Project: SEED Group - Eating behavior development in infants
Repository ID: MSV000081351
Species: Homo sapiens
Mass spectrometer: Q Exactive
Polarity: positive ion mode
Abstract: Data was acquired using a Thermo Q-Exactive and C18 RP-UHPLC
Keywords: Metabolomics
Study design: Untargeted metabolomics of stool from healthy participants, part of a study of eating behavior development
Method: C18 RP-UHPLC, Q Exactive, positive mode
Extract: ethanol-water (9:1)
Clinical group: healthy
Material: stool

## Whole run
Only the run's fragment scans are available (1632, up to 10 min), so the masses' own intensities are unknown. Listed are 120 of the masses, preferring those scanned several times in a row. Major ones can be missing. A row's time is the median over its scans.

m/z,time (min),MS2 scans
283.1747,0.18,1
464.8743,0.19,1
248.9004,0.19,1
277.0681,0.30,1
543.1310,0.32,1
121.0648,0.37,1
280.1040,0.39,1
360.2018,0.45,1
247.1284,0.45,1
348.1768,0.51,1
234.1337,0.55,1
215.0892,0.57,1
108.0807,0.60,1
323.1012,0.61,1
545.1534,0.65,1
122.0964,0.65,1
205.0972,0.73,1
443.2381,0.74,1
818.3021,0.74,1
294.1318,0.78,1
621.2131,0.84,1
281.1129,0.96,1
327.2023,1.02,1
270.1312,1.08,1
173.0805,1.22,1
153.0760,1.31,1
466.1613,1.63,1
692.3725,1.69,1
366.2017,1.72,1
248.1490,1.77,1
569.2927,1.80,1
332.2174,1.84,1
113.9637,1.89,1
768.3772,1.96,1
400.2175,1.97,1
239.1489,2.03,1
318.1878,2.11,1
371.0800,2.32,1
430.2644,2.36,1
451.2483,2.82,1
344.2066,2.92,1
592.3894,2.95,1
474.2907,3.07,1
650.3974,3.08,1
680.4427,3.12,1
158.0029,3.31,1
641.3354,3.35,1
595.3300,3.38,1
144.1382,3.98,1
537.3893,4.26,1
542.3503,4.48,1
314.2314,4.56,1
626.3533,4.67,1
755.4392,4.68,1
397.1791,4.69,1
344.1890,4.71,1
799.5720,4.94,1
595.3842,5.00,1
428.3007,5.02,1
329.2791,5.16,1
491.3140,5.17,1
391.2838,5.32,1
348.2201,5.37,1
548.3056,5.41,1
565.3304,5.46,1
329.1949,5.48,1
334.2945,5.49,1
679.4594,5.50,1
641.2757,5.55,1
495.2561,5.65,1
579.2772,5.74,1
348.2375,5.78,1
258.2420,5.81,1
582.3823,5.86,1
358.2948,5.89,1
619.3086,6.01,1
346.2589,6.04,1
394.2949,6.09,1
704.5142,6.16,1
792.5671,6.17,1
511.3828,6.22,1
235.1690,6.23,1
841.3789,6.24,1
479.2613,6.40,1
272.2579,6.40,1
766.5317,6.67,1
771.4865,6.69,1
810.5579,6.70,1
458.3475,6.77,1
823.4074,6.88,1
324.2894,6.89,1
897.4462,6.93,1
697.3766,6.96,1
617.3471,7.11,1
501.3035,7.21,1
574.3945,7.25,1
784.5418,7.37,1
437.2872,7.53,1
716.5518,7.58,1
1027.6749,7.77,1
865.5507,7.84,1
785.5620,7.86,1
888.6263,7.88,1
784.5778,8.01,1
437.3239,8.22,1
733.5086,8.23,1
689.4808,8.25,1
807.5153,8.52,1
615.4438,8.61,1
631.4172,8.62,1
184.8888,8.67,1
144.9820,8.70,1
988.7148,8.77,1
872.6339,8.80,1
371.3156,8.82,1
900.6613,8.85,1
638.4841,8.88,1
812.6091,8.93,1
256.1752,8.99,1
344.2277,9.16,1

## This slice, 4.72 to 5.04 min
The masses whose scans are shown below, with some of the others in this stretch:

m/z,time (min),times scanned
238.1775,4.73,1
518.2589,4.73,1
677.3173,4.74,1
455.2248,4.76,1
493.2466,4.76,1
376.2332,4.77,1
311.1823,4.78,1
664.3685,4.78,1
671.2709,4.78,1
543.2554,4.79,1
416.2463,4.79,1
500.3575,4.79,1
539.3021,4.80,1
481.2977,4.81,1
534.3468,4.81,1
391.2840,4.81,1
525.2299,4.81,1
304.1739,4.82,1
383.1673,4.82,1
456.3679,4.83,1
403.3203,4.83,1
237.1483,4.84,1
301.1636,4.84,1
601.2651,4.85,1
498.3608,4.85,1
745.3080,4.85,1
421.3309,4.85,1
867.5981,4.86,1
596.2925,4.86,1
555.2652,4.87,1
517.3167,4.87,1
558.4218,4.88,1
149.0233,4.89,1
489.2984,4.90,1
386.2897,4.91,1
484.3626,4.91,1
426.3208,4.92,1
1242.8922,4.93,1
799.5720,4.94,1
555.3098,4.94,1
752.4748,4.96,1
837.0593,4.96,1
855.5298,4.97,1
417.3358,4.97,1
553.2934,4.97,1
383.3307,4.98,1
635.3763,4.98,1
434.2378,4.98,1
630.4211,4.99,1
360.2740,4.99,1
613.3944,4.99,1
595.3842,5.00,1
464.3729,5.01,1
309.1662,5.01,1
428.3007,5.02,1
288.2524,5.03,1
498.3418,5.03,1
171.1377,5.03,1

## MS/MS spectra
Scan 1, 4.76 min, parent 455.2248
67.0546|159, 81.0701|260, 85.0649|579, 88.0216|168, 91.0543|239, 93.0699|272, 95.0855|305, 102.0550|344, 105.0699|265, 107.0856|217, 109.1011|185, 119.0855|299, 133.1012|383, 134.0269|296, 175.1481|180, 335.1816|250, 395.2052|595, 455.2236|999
Ion C21H36NaO9+, likely [M+Na]+ of C21H36O9; structure open.

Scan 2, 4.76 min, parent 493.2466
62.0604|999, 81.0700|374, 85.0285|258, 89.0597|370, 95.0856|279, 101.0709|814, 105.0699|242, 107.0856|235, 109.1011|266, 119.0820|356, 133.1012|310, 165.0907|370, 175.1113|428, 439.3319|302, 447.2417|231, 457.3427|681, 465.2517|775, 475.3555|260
Precursor loses CO to 465.2517, CH2O2 to 447.2417. Fragments with one fitting formula: 101.0709 C4H9N2O+, 95.0856 C7H11+, 89.0597 C4H9O2+, 81.0700 C6H9+, 62.0604 C2H8NO+.

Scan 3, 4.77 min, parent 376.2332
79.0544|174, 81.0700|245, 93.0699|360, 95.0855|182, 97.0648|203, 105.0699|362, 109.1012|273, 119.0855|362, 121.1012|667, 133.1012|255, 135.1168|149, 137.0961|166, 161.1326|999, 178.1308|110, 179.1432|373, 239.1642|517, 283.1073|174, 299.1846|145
Ion C18H34NO7+, likely [M+NH4]+ of C18H30O7; structure open.

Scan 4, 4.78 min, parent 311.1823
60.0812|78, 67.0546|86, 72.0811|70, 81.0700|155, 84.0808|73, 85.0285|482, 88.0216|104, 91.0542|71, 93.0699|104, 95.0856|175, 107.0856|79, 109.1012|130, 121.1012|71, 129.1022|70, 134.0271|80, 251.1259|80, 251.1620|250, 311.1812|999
Formula candidates: C13H23N6O3+, score 0.21. Precursor loses C2H4O2 to 251.1620. Fragments with one fitting formula: 109.1012 C8H13+, 95.0856 C7H11+, 93.0699 C7H9+, 85.0285 C4H5O2+, 81.0700 C6H9+.

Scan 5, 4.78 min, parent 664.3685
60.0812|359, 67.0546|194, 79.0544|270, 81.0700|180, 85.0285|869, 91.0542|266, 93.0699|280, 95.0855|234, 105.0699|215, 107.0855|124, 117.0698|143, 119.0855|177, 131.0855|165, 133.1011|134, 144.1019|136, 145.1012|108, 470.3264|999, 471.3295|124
Fragments: 470.3264 C29H44NO4+, 85.0285 C4H5O2+, 60.0812 C3H10N+. Best ion formula, uncertain: C35H54NO11+.

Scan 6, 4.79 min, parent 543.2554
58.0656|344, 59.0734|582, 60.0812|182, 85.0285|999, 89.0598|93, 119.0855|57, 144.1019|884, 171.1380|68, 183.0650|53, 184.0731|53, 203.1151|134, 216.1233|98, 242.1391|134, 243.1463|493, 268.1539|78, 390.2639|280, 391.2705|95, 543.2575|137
Formula candidates: C25H39N2O11+, score 0.13. Fragments with one fitting formula: 144.1019 C7H14NO2+, 89.0598 C4H9O2+, 85.0285 C4H5O2+, 60.0812 C3H10N+, 58.0656 C3H8N+.

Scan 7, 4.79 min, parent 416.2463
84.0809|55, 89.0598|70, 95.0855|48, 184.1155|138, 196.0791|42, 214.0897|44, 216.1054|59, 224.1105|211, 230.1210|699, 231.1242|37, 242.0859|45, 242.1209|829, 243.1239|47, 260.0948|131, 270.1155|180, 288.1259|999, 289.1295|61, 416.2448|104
Formula candidates: C21H38NO5S+, score 0.74. The first would be C21H37NO5S as [M+H]+. If C21H38NO5S+: fragments: 288.1259 C13H22NO4S+, 242.1209 C12H20NO2S+, 230.1210 C11H20NO2S+.

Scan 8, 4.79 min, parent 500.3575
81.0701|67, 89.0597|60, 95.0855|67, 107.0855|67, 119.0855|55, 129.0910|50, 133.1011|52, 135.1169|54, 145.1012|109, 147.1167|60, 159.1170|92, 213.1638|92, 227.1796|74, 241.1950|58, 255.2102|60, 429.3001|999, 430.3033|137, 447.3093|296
Assigned product ions: 447.3093 C27H43O5+, 429.3001 C27H41O4+, 145.1012 C11H13+. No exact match. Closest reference: trihydroxycholestanoic acid, CC(CCCC(C)C1CCC2C3C(O)CC4CC(O)CCC4(C)C3CC(O)C12C)C(=O)O ([M+NH4]+ 468.3684), shifted by +31.9898 (+O2). Formula C27H46O7, [M+NH4]+. Suggests two more oxygens. The scaffold is a hypothesis.

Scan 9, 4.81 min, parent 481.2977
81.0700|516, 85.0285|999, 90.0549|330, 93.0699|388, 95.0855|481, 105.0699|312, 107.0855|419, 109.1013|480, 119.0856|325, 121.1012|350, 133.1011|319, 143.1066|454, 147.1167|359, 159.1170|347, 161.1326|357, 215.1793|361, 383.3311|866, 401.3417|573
Ion C27H45O5S+, likely [M+H-2H2O]+ of C27H48O7S; structure open. A better scan would help confirm this.

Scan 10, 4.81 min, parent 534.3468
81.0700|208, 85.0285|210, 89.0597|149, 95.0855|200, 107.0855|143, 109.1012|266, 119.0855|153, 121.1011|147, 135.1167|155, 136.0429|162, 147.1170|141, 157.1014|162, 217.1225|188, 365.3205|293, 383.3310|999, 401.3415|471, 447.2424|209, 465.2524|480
Best ion formula, uncertain: C27H52NO7S+. A better scan would help confirm this.

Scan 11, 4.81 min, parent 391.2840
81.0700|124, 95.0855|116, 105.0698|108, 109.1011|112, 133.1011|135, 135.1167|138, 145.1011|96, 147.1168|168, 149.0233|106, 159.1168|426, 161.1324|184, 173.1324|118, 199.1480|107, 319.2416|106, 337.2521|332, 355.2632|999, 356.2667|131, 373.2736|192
Ion C24H39O4+, likely [M+H]+ of C24H38O4; structure open.
Possible structures for C24H38O4 [M+H]+ (probability): 3beta,6beta-Dihydroxychol-4-en-24-oic Acid, CC(CCC(=O)O)C1CCC2C3CC(O)C4=CC(O)CCC4(C)C3CCC12C (0.06); 3beta,7beta-Dihydroxychol-5-en-24-oic Acid, CC(CCC(=O)O)C1CCC2C3C(O)C=C4CC(O)CCC4(C)C3CCC12C (0.06); something else (0.88)

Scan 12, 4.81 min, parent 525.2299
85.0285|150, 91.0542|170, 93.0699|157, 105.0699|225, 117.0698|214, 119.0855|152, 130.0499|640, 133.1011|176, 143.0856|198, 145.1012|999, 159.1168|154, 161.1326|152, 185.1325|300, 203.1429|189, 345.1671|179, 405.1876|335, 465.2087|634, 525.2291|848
Ion C24H38NaO11+, likely [M+Na]+ of C24H38O11; structure open.

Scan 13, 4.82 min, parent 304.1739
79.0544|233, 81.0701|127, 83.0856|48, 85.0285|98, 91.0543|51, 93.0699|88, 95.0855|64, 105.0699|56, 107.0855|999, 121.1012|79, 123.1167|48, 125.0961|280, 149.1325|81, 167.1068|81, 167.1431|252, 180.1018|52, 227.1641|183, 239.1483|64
Ion C14H26NO6+, likely [M+NH4]+ of C14H22O6; structure open.

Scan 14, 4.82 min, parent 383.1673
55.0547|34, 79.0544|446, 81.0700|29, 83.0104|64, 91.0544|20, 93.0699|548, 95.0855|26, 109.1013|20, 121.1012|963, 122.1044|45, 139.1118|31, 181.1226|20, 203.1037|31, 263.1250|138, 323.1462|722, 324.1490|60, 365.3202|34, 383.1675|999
Ion C17H28NaO8+, likely [M+Na]+ of C17H28O8; structure open. Likely class: Carboxylic acids and derivatives.
Possible structures for C17H28O8 [M+Na]+ (probability): 4,6,8-triacetyloxynonan-2-yl acetate, CC(=O)OC(C)CC(CC(CC(C)OC(C)=O)OC(C)=O)OC(C)=O (0.06); [(2R,3R,4R,5S)-3,4,5-triacetyloxynonan-2-yl] acetate, CCCCC(OC(C)=O)C(OC(C)=O)C(OC(C)=O)C(C)OC(C)=O (0.04); something else (0.90)

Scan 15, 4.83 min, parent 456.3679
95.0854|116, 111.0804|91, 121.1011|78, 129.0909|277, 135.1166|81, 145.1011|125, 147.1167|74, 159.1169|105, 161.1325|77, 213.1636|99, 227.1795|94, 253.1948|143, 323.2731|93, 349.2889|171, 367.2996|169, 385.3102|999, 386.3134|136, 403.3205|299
Tentatively CC(O)C(O)CCC(C)C1CCC2C3C(O)CC4CC(O)CCC4(C)C3CC(O)C12C or a related isomer (C26H46O5, [M+NH4]+). Likely class: Steroids and steroid derivatives.
Possible structures for C26H46O5 [M+NH4]+ (probability): CC(O)C(O)CCC(C)C1CCC2C3C(O)CC4CC(O)CCC4(C)C3CC(O)C12C (0.22); CC(CCC(O)CCO)C1CCC2C3C(O)CC4CC(O)CCC4(C)C3CC(O)C12C (0.13); something else (0.65)

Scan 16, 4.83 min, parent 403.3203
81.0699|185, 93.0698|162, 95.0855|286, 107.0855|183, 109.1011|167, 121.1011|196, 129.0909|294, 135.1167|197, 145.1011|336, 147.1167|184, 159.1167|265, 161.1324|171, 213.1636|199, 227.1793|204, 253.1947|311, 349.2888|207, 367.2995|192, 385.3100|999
Elutes with scan 15, and together they fit one molecule, C26H46O5, as [M+NH4]+ there and [M+H-2H2O]+ here. So this ion is probably C26H43O3+.

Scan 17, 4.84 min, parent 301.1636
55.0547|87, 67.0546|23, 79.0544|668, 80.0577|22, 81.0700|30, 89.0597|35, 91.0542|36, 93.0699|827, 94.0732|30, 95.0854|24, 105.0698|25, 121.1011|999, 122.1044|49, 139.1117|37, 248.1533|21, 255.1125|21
Assigned ions: 121.1011 C9H13+, 93.0699 C7H9+, 79.0544 C6H7+, 55.0547 C4H7+. Ion C15H25O6+, likely [M+H]+ of C15H24O6; structure open.

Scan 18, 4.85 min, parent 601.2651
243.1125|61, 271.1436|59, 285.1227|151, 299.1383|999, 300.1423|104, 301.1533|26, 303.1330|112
Fragments: 303.1330 C16H19N2O4+, 299.1383 C17H19N2O3+, 285.1227 C16H17N2O3+, 271.1436 C16H19N2O2+, 243.1125 C14H15N2O2+. Composition C33H37N4O7+; not identified further.

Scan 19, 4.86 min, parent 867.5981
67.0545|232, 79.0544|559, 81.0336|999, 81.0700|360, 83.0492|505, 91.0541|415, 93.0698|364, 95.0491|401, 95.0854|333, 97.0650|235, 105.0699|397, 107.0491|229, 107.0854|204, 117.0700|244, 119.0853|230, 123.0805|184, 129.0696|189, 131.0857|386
Fragments with one fitting formula: 95.0491 C6H7O+, 91.0541 C7H7+, 83.0492 C5H7O+, 81.0336 C5H5O+, 79.0544 C6H7+.

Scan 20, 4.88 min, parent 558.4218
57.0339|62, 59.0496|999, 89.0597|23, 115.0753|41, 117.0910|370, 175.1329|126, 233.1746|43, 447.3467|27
Peaks explained: 175.1329 C9H19O3+, 117.0910 C6H13O2+, 59.0496 C3H7O+. PPG (9), CC(O)COC(C)COC(C)COC(C)COC(C)COC(C)COC(C)COC(C)COC(C)CO; C27H56O10, [M+NH4]+. No standard was run.
Possible structures for C27H56O10 [M+NH4]+ (probability): PPG (9), CC(O)COC(C)COC(C)COC(C)COC(C)COC(C)COC(C)COC(C)COC(C)CO (0.97); something else (0.03)

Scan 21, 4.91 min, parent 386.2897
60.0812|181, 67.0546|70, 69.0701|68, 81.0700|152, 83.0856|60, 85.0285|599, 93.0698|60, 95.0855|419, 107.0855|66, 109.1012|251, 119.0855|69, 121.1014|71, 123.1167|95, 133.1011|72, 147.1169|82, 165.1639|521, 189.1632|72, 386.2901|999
CAR 14:1;O, C21H39NO5, [M+H]+; acylcarnitine by its class-specific fragments. Only the carbons, unsaturation and extra oxygens of the chain are known.

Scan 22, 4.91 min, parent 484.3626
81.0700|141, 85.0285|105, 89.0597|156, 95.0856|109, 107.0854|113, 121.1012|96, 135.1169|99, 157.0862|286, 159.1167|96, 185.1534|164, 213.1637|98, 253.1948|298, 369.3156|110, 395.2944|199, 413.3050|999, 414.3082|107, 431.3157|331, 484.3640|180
Fragments: 431.3157 C27H43O4+, 413.3050 C27H41O3+, 253.1948 C19H25+, 157.0862 C8H13O3+. Composition C27H50NO6+; not identified further.

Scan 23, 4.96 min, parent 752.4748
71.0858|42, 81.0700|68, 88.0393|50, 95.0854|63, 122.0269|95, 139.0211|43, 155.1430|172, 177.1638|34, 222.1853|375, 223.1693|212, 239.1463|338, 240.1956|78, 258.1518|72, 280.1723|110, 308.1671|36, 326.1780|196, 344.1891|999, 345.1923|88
Formula candidates: C41H70NO9S+, score 0.09. Fragments with one fitting formula: 155.1430 C10H19O+, 95.0854 C7H11+, 81.0700 C6H9+.

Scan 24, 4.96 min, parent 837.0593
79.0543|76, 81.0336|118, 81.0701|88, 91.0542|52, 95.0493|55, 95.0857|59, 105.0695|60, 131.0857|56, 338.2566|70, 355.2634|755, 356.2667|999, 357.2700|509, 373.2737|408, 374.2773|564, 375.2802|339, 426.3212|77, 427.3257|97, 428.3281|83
Fragments with one fitting formula: 105.0695 C8H9+, 95.0857 C7H11+, 81.0701 C6H9+, 81.0336 C5H5O+, 79.0543 C6H7+.

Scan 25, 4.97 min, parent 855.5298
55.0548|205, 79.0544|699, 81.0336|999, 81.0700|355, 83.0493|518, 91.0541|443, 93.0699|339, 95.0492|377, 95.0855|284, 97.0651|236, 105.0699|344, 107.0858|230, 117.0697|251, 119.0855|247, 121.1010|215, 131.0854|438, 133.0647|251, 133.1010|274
Fragments with one fitting formula: 131.0854 C10H11+, 91.0541 C7H7+, 83.0493 C5H7O+, 81.0336 C5H5O+, 79.0544 C6H7+.

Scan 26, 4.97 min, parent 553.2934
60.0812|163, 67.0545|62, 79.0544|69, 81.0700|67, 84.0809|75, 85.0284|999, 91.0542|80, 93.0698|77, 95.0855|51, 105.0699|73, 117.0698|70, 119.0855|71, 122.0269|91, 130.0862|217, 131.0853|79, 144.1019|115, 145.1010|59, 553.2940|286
Formula candidates: C28H45N2O7S+, score 0.43. Fragments with one fitting formula: 144.1019 C7H14NO2+, 130.0862 C6H12NO2+, 91.0542 C7H7+, 85.0284 C4H5O2+, 60.0812 C3H10N+.

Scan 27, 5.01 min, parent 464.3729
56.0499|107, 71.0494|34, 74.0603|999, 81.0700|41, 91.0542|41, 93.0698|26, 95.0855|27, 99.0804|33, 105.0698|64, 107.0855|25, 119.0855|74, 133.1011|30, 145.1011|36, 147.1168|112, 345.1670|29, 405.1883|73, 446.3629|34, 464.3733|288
Best ion formula, uncertain: C28H50NO4+.

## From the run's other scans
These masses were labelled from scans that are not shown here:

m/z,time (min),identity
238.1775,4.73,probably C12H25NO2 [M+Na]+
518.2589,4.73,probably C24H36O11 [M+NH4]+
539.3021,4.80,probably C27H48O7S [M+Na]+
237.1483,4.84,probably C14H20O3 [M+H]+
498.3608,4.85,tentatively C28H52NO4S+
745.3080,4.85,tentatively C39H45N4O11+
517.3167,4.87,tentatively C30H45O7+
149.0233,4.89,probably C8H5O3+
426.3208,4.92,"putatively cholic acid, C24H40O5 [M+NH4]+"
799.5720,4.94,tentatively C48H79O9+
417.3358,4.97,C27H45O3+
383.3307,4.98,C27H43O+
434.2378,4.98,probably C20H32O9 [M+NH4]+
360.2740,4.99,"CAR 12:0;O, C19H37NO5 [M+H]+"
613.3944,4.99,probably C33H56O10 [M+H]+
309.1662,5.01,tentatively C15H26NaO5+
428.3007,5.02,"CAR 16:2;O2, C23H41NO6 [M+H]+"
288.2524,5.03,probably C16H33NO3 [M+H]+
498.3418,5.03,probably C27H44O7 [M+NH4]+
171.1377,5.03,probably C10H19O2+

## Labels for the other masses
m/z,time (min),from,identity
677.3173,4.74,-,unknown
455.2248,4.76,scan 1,probably C21H36O9 [M+Na]+
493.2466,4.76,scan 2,unknown
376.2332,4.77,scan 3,probably C18H30O7 [M+NH4]+
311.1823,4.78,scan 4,unknown
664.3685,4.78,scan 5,tentatively C35H54NO11+
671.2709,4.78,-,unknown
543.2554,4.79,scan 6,unknown
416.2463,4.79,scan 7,unknown
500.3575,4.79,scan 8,probably C27H46O7 [M+NH4]+
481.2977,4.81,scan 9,probably C27H48O7S [M+H-2H2O]+
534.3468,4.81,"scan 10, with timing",probably [M+NH4]+ of the molecule that gives 539.3021 (C27H48O7S)
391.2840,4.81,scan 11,probably C24H38O4 [M+H]+
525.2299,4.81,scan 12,probably C24H38O11 [M+Na]+
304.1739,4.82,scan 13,probably C14H22O6 [M+NH4]+
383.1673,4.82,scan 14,probably C17H28O8 [M+Na]+
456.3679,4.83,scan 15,"tentatively CC(O)C(O)CCC(C)C1CCC2C3C(O)CC4CC(O)CCC4(C)C3CC(O)C12C or an isomer, C26H46O5 [M+NH4]+"
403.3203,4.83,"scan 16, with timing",probably [M+H-2H2O]+ of the molecule that gives 456.3679 (C26H46O5)
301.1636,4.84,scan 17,probably C15H24O6 [M+H]+
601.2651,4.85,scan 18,C33H37N4O7+
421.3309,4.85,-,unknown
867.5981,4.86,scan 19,unknown
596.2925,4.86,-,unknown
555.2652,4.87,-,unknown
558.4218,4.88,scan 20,"PPG (9), C27H56O10 [M+NH4]+, usually a lab contaminant"
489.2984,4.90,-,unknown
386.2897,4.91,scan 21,"CAR 14:1;O, C21H39NO5 [M+H]+"
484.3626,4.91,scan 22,C27H50NO6+
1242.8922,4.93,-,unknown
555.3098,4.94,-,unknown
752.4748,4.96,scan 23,unknown
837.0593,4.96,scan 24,unknown
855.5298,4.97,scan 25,unknown
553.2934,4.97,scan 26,unknown
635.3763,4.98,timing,probably [M+Na]+ of the molecule that gives 613.3944 (C33H56O10)
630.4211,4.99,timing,probably [M+NH4]+ of the molecule that gives 613.3944 (C33H56O10)
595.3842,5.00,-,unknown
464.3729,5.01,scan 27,tentatively C28H50NO4+

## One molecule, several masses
- At 4.80 min, 2 masses probably come from one molecule, C27H48O7S: 539.3021 [M+Na]+ and 534.3468 [M+NH4]+.
- At 4.83 min, 2 masses probably come from one molecule, tentatively CC(O)C(O)CCC(C)C1CCC2C3C(O)CC4CC(O)CCC4(C)C3CC(O)C12C or an isomer (C26H46O5): 456.3679 [M+NH4]+ and 403.3203 [M+H-2H2O]+.
- At 4.99 min, 3 masses probably come from one molecule, C33H56O10: 613.3944 [M+H]+, 635.3763 [M+Na]+ and 630.4211 [M+NH4]+.